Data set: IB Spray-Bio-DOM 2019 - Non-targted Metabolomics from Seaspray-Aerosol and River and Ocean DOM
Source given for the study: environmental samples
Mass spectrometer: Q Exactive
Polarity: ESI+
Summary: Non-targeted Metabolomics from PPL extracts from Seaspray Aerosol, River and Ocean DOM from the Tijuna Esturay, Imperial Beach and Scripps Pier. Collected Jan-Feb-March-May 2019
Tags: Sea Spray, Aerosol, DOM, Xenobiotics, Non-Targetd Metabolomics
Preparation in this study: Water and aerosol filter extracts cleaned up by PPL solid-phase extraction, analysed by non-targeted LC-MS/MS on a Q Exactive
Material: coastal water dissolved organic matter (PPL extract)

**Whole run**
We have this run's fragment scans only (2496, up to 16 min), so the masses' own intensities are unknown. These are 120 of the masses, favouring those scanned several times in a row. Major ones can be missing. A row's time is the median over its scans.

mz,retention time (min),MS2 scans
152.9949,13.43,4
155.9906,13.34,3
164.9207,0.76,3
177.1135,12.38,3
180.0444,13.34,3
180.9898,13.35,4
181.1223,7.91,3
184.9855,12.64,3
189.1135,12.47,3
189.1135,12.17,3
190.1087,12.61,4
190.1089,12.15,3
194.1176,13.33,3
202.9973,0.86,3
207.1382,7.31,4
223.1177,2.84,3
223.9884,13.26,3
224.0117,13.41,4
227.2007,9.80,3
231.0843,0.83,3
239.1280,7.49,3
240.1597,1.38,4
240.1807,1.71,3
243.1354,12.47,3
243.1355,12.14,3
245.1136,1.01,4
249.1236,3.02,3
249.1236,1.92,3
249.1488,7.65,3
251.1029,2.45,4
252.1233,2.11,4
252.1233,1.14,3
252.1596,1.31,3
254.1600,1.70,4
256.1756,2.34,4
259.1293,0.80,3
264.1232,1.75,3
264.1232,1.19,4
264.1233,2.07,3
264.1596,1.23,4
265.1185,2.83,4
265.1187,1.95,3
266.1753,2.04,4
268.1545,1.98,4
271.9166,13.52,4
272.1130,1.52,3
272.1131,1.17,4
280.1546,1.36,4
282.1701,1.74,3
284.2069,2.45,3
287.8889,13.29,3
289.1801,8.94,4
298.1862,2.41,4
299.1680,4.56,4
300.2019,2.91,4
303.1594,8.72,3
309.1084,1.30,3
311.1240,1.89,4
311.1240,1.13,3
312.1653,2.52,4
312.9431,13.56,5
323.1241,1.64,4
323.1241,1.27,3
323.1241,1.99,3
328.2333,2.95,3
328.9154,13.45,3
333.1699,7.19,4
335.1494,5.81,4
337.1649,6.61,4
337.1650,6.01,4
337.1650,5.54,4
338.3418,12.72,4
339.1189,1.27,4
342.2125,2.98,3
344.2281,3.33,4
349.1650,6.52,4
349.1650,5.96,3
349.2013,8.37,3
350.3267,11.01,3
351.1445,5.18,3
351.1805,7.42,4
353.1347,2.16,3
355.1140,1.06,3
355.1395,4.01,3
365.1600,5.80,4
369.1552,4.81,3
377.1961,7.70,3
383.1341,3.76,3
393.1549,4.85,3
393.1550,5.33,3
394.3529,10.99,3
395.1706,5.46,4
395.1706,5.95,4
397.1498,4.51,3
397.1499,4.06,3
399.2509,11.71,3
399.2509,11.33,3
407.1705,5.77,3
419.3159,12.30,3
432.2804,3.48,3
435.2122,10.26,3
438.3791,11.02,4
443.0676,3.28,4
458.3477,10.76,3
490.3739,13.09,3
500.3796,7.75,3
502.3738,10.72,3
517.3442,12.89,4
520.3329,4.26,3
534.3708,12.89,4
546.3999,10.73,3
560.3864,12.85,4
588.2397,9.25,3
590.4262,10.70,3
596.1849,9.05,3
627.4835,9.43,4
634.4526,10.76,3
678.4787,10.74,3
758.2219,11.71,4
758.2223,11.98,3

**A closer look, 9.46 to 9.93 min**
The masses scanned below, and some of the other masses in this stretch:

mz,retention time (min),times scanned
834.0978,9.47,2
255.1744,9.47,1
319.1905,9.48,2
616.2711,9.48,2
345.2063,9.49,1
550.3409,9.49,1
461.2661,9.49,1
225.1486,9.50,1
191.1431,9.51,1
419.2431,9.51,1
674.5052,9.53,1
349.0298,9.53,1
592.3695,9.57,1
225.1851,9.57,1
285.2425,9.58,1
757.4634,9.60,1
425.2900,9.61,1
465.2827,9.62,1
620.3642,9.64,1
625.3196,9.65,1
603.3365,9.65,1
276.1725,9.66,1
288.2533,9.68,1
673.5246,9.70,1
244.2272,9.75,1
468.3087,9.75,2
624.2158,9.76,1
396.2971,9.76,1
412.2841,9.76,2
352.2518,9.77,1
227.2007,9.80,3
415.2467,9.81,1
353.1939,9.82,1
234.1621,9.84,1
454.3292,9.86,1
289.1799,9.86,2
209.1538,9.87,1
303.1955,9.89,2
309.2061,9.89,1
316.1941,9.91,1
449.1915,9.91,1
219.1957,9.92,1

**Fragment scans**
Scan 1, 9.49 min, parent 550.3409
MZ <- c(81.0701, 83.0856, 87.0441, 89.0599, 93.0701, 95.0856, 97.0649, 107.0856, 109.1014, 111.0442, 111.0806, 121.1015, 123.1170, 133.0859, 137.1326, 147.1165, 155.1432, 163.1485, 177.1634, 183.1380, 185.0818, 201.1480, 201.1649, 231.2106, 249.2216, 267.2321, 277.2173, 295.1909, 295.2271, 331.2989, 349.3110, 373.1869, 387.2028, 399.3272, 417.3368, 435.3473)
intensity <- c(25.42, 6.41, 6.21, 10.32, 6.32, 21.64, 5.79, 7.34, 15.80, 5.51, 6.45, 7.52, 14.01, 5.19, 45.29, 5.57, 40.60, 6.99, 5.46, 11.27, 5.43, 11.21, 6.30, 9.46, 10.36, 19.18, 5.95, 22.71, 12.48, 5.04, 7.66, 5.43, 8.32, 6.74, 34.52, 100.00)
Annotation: Ion C27H52NO8S+, likely [M+NH4]+ of C27H48O8S; structure open. Confidence 0.88.

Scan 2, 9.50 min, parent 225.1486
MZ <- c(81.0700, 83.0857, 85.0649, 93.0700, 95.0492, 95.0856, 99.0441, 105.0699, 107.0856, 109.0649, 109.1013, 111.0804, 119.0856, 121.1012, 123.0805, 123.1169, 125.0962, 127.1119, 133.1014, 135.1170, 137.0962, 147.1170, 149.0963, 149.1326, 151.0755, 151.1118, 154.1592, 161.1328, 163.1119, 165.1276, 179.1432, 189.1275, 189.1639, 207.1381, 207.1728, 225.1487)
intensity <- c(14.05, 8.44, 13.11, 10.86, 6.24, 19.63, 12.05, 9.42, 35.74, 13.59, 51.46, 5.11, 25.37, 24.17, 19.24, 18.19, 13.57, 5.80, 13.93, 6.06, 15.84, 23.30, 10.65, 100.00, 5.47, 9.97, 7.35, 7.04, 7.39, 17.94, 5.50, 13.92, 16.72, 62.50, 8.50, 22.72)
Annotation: Fragment formulas: 207.1381 C13H19O2+, 149.1326 C11H17+, 109.1013 C8H13+, 107.0856 C8H11+. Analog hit: 5-(6-Methyl-6-hydroxyheptyl)furan-2(5H)-one | CC(C)(O)CCCCCC1C=CC(=O)O1 | [M+H-H2O]+ | delta +30.0106 | +CH2O. That gives C13H21O3+. Treat the relationship as a lead only.

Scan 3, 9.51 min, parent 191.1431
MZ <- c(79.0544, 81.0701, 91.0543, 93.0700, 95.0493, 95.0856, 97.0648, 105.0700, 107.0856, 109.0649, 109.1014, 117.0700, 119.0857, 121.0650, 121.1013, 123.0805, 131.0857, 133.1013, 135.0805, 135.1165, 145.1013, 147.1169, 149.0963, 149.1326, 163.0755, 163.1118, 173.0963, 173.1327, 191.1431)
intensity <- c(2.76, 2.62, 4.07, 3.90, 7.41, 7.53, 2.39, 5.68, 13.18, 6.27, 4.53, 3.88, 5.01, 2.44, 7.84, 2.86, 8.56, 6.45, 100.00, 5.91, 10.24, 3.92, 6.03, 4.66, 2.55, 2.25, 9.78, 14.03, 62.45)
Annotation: Composition C13H19O+; not identified further. Confidence 1.00.

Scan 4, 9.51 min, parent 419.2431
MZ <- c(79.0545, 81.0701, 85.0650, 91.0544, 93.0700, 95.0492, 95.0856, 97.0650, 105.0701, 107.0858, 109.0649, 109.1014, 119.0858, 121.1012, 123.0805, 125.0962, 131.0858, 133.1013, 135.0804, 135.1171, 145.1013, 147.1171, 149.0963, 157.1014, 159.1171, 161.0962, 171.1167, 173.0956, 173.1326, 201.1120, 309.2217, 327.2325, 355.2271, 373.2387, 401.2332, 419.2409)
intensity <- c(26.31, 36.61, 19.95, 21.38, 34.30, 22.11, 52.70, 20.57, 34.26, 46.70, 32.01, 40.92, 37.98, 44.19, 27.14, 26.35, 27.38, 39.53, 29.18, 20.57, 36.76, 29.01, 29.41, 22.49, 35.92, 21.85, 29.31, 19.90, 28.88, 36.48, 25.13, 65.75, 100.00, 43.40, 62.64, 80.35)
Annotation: Assigned product ions: 401.2332 C24H33O5+, 355.2271 C23H31O3+, 327.2325 C22H31O2+, 121.1012 C9H13+, 107.0858 C8H11+, 95.0856 C7H11+. Composition C24H35O6+; not identified further. Confidence 1.00.

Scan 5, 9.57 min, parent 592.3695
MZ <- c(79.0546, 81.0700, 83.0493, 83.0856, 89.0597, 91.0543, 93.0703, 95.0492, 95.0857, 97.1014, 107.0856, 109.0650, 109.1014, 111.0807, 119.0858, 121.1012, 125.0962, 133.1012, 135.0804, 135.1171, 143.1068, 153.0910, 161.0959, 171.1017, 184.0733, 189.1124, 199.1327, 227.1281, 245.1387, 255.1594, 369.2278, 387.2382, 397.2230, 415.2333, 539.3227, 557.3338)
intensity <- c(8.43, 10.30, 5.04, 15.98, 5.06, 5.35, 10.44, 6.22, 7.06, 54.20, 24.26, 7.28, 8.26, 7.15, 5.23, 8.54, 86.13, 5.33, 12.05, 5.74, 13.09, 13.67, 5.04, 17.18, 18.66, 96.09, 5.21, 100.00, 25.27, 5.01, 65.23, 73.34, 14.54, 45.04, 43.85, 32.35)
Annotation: Ion C29H54NO11+, likely [M+NH4]+ of C29H50O11; structure open. Confidence 0.97.

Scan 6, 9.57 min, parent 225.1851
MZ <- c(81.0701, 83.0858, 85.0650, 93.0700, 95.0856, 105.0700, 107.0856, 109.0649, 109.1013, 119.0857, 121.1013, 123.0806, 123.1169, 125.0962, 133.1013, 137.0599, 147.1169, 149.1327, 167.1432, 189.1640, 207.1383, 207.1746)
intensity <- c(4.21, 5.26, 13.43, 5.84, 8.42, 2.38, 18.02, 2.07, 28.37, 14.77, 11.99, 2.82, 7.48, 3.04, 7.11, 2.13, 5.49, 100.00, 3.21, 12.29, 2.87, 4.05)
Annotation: Ion C14H25O2+, likely [M+H]+ of C14H24O2; structure open. Confidence 0.74.

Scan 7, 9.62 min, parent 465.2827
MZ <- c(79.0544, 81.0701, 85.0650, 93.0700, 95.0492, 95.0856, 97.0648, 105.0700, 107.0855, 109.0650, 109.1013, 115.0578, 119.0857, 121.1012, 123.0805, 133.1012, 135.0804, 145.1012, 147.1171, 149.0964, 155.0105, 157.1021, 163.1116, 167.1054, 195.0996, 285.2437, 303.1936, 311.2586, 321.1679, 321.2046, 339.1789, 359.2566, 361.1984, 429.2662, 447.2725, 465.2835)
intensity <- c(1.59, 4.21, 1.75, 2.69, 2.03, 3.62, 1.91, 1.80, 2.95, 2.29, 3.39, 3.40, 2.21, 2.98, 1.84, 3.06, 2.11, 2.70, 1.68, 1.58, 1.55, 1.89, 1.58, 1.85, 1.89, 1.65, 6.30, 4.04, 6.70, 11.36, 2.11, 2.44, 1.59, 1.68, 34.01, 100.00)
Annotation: Ion C24H42NaO7+, likely [M+Na]+ of C24H42O7; structure open. Confidence 0.97.

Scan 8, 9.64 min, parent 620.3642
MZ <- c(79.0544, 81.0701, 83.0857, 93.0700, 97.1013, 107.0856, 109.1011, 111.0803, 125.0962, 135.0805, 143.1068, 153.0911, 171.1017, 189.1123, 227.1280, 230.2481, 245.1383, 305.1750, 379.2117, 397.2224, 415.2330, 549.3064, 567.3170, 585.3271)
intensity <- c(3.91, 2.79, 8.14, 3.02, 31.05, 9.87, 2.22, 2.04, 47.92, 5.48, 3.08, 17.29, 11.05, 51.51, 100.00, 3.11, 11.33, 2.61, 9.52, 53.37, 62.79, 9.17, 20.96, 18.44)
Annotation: Tentative composition C30H54NO12+.

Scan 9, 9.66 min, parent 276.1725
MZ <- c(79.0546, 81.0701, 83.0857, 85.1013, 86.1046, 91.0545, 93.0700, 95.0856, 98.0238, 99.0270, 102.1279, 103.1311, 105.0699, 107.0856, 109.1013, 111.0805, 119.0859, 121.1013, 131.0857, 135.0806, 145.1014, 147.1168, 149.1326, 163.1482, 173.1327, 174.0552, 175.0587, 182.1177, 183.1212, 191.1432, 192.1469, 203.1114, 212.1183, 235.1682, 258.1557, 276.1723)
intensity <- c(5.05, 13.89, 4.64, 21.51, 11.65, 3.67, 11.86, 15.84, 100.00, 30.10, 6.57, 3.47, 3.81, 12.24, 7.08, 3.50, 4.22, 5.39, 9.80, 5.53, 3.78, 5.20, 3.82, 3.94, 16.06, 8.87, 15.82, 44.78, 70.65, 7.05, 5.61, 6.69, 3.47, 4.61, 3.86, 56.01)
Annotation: Fragments with one fitting formula: 173.1327 C13H17+, 98.0238 C4H4NO2+, 95.0856 C7H11+, 85.1013 C6H13+, 81.0701 C6H9+. No formula scored well. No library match.

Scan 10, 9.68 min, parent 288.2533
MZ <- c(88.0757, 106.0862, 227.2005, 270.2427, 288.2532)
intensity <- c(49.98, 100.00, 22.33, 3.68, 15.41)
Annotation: [M+H]+ of C16H33NO3: Lauryl diethanolamide, CCCCCCCCCCCC(=O)N(CCO)CCO, or an isomer much like it. Confidence 0.99.
Possible structures for C16H33NO3 [M+H]+ (probability):
Lauryl diethanolamide, CCCCCCCCCCCC(=O)N(CCO)CCO, p=16%
other, p=84%

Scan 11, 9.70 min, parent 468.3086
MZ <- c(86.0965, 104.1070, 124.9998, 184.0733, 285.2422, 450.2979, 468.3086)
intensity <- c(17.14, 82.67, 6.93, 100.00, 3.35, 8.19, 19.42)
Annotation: [M+H]+ of LPC 14:0, C22H46NO7P (rule-based lipid annotation).

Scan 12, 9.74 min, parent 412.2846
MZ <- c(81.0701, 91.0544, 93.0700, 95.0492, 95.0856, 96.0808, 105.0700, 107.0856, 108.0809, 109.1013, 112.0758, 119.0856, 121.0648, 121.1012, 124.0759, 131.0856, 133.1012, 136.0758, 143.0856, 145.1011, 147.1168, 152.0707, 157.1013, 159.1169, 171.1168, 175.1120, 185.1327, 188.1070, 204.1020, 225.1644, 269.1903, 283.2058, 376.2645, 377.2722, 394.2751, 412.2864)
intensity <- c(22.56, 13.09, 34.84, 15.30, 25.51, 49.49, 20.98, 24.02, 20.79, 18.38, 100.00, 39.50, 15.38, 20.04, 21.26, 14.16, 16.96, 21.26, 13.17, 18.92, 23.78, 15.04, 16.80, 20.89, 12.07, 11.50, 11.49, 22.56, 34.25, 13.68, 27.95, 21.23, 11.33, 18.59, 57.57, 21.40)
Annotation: Assigned ions: 394.2751 C26H36NO2+, 112.0758 C6H10NO+, 96.0808 C6H10N+. Composition C26H38NO3+; not identified further. Confidence 0.99.

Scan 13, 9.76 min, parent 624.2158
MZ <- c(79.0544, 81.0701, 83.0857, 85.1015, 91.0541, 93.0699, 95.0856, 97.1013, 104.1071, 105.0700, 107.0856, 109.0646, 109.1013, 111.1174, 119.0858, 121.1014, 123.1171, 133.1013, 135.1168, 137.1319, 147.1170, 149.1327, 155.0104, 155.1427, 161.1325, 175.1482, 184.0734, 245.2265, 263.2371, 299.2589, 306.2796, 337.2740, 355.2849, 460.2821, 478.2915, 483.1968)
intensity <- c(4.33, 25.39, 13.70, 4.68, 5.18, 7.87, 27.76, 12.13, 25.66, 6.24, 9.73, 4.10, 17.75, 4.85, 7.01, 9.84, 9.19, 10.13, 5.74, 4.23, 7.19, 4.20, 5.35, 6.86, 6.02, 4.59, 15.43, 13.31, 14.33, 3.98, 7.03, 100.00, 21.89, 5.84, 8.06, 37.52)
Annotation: Neutral losses: C2H8NO4P to 483.1968. Fragments with one fitting formula: 109.1013 C8H13+, 104.1071 C5H14NO+, 95.0856 C7H11+, 83.0857 C6H11+, 81.0701 C6H9+. Commonly read as 104.1071 (choline), though other structures fit. No formula scored well. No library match.

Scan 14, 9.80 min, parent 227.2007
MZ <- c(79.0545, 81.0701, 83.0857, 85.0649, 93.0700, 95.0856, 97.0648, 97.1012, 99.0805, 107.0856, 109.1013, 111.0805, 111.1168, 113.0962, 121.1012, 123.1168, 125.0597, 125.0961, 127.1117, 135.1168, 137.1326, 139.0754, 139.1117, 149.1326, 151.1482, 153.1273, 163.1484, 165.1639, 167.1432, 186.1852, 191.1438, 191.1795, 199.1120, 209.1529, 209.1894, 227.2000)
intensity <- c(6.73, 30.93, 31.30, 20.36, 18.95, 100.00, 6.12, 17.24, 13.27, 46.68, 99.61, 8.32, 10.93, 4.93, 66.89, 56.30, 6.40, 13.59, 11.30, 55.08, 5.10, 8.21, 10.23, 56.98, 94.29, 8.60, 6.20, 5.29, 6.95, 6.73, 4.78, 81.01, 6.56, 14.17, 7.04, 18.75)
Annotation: Composition C14H27O2+; not identified further. Confidence 1.00.

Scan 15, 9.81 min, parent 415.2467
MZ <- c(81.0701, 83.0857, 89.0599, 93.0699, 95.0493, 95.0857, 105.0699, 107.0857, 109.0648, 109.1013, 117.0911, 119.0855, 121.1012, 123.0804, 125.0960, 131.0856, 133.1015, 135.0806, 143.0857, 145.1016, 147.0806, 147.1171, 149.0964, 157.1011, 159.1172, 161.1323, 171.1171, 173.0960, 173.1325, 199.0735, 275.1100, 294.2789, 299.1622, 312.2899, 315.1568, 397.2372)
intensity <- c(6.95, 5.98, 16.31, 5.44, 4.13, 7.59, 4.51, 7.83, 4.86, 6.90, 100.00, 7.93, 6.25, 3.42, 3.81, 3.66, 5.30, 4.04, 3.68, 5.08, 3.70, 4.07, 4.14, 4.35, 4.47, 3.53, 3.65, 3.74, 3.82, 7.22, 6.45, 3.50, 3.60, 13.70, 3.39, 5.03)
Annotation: Fragments with one fitting formula: 119.0855 C9H11+, 117.0911 C6H13O2+, 107.0857 C8H11+, 95.0857 C7H11+, 89.0599 C4H9O2+. Commonly read as 89.0599 (polyethylene glycol unit), though other structures fit. Tentative formulas, best first: C23H36NaO5+, score 0.09. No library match.

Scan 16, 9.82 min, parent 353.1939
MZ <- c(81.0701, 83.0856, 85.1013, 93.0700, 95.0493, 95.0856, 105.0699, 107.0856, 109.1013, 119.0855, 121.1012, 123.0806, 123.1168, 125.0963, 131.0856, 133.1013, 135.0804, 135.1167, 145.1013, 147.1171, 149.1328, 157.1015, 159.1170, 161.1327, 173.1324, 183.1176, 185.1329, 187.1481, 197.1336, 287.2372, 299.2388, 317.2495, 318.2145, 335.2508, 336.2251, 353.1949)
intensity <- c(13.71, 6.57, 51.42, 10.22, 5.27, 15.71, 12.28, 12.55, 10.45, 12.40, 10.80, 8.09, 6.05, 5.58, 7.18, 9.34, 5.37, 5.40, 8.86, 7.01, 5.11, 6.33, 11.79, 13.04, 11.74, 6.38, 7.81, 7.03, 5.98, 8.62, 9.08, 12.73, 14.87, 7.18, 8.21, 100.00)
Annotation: Tentative composition C17H30NaO6+. Another ion of the same compound would help confirm this. Confidence 0.89.

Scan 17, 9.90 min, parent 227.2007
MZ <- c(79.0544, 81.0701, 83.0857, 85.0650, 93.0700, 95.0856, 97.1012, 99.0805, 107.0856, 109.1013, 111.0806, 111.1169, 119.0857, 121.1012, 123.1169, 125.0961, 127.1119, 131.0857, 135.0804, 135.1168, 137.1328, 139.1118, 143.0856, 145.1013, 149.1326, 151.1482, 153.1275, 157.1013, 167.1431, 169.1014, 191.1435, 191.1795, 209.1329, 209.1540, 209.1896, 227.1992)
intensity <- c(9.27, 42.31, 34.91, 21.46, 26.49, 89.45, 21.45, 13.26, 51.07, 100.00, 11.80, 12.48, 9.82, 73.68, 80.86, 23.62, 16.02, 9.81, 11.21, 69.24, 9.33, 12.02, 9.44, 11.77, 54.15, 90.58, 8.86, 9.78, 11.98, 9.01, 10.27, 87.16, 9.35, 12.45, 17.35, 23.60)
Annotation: Fragments: 151.1482 C11H19+, 109.1013 C8H13+. Composition C14H27O2+; not identified further. Confidence 1.00.

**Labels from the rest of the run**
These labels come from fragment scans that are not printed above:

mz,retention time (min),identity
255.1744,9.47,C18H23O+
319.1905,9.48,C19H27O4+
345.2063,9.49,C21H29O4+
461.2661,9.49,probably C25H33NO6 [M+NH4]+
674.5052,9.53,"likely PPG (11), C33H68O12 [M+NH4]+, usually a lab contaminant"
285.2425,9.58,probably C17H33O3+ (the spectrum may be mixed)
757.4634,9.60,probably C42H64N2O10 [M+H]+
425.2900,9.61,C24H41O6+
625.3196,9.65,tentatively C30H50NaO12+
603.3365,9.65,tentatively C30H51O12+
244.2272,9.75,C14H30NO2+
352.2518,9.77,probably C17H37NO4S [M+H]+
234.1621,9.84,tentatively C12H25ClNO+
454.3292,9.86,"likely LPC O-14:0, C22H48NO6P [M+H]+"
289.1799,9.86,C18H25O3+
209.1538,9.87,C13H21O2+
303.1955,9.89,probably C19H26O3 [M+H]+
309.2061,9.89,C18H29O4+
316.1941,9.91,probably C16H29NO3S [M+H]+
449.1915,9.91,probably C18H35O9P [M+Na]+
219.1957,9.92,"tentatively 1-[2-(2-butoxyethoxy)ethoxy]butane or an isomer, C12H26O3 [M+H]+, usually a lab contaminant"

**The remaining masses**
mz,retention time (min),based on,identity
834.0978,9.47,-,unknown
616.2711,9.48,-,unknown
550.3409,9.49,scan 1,probably C27H48O8S [M+NH4]+
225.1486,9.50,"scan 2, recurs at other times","C13H21O3+ (perhaps background, or a peak's tail)"
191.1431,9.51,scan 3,C13H19O+
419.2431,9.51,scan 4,C24H35O6+
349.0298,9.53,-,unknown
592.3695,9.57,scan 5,probably C29H50O11 [M+NH4]+
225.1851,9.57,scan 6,probably C14H24O2 [M+H]+
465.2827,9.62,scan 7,probably C24H42O7 [M+Na]+
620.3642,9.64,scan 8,tentatively C30H54NO12+
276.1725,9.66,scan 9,unknown
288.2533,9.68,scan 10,"Lauryl diethanolamide or an isomer, C16H33NO3 [M+H]+, usually a lab contaminant"
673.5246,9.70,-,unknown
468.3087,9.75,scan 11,"LPC 14:0, C22H46NO7P [M+H]+"
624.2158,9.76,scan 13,unknown
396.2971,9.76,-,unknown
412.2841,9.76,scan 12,C26H38NO3+
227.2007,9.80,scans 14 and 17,C14H27O2+
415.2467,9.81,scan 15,unknown
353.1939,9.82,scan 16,tentatively C17H30NaO6+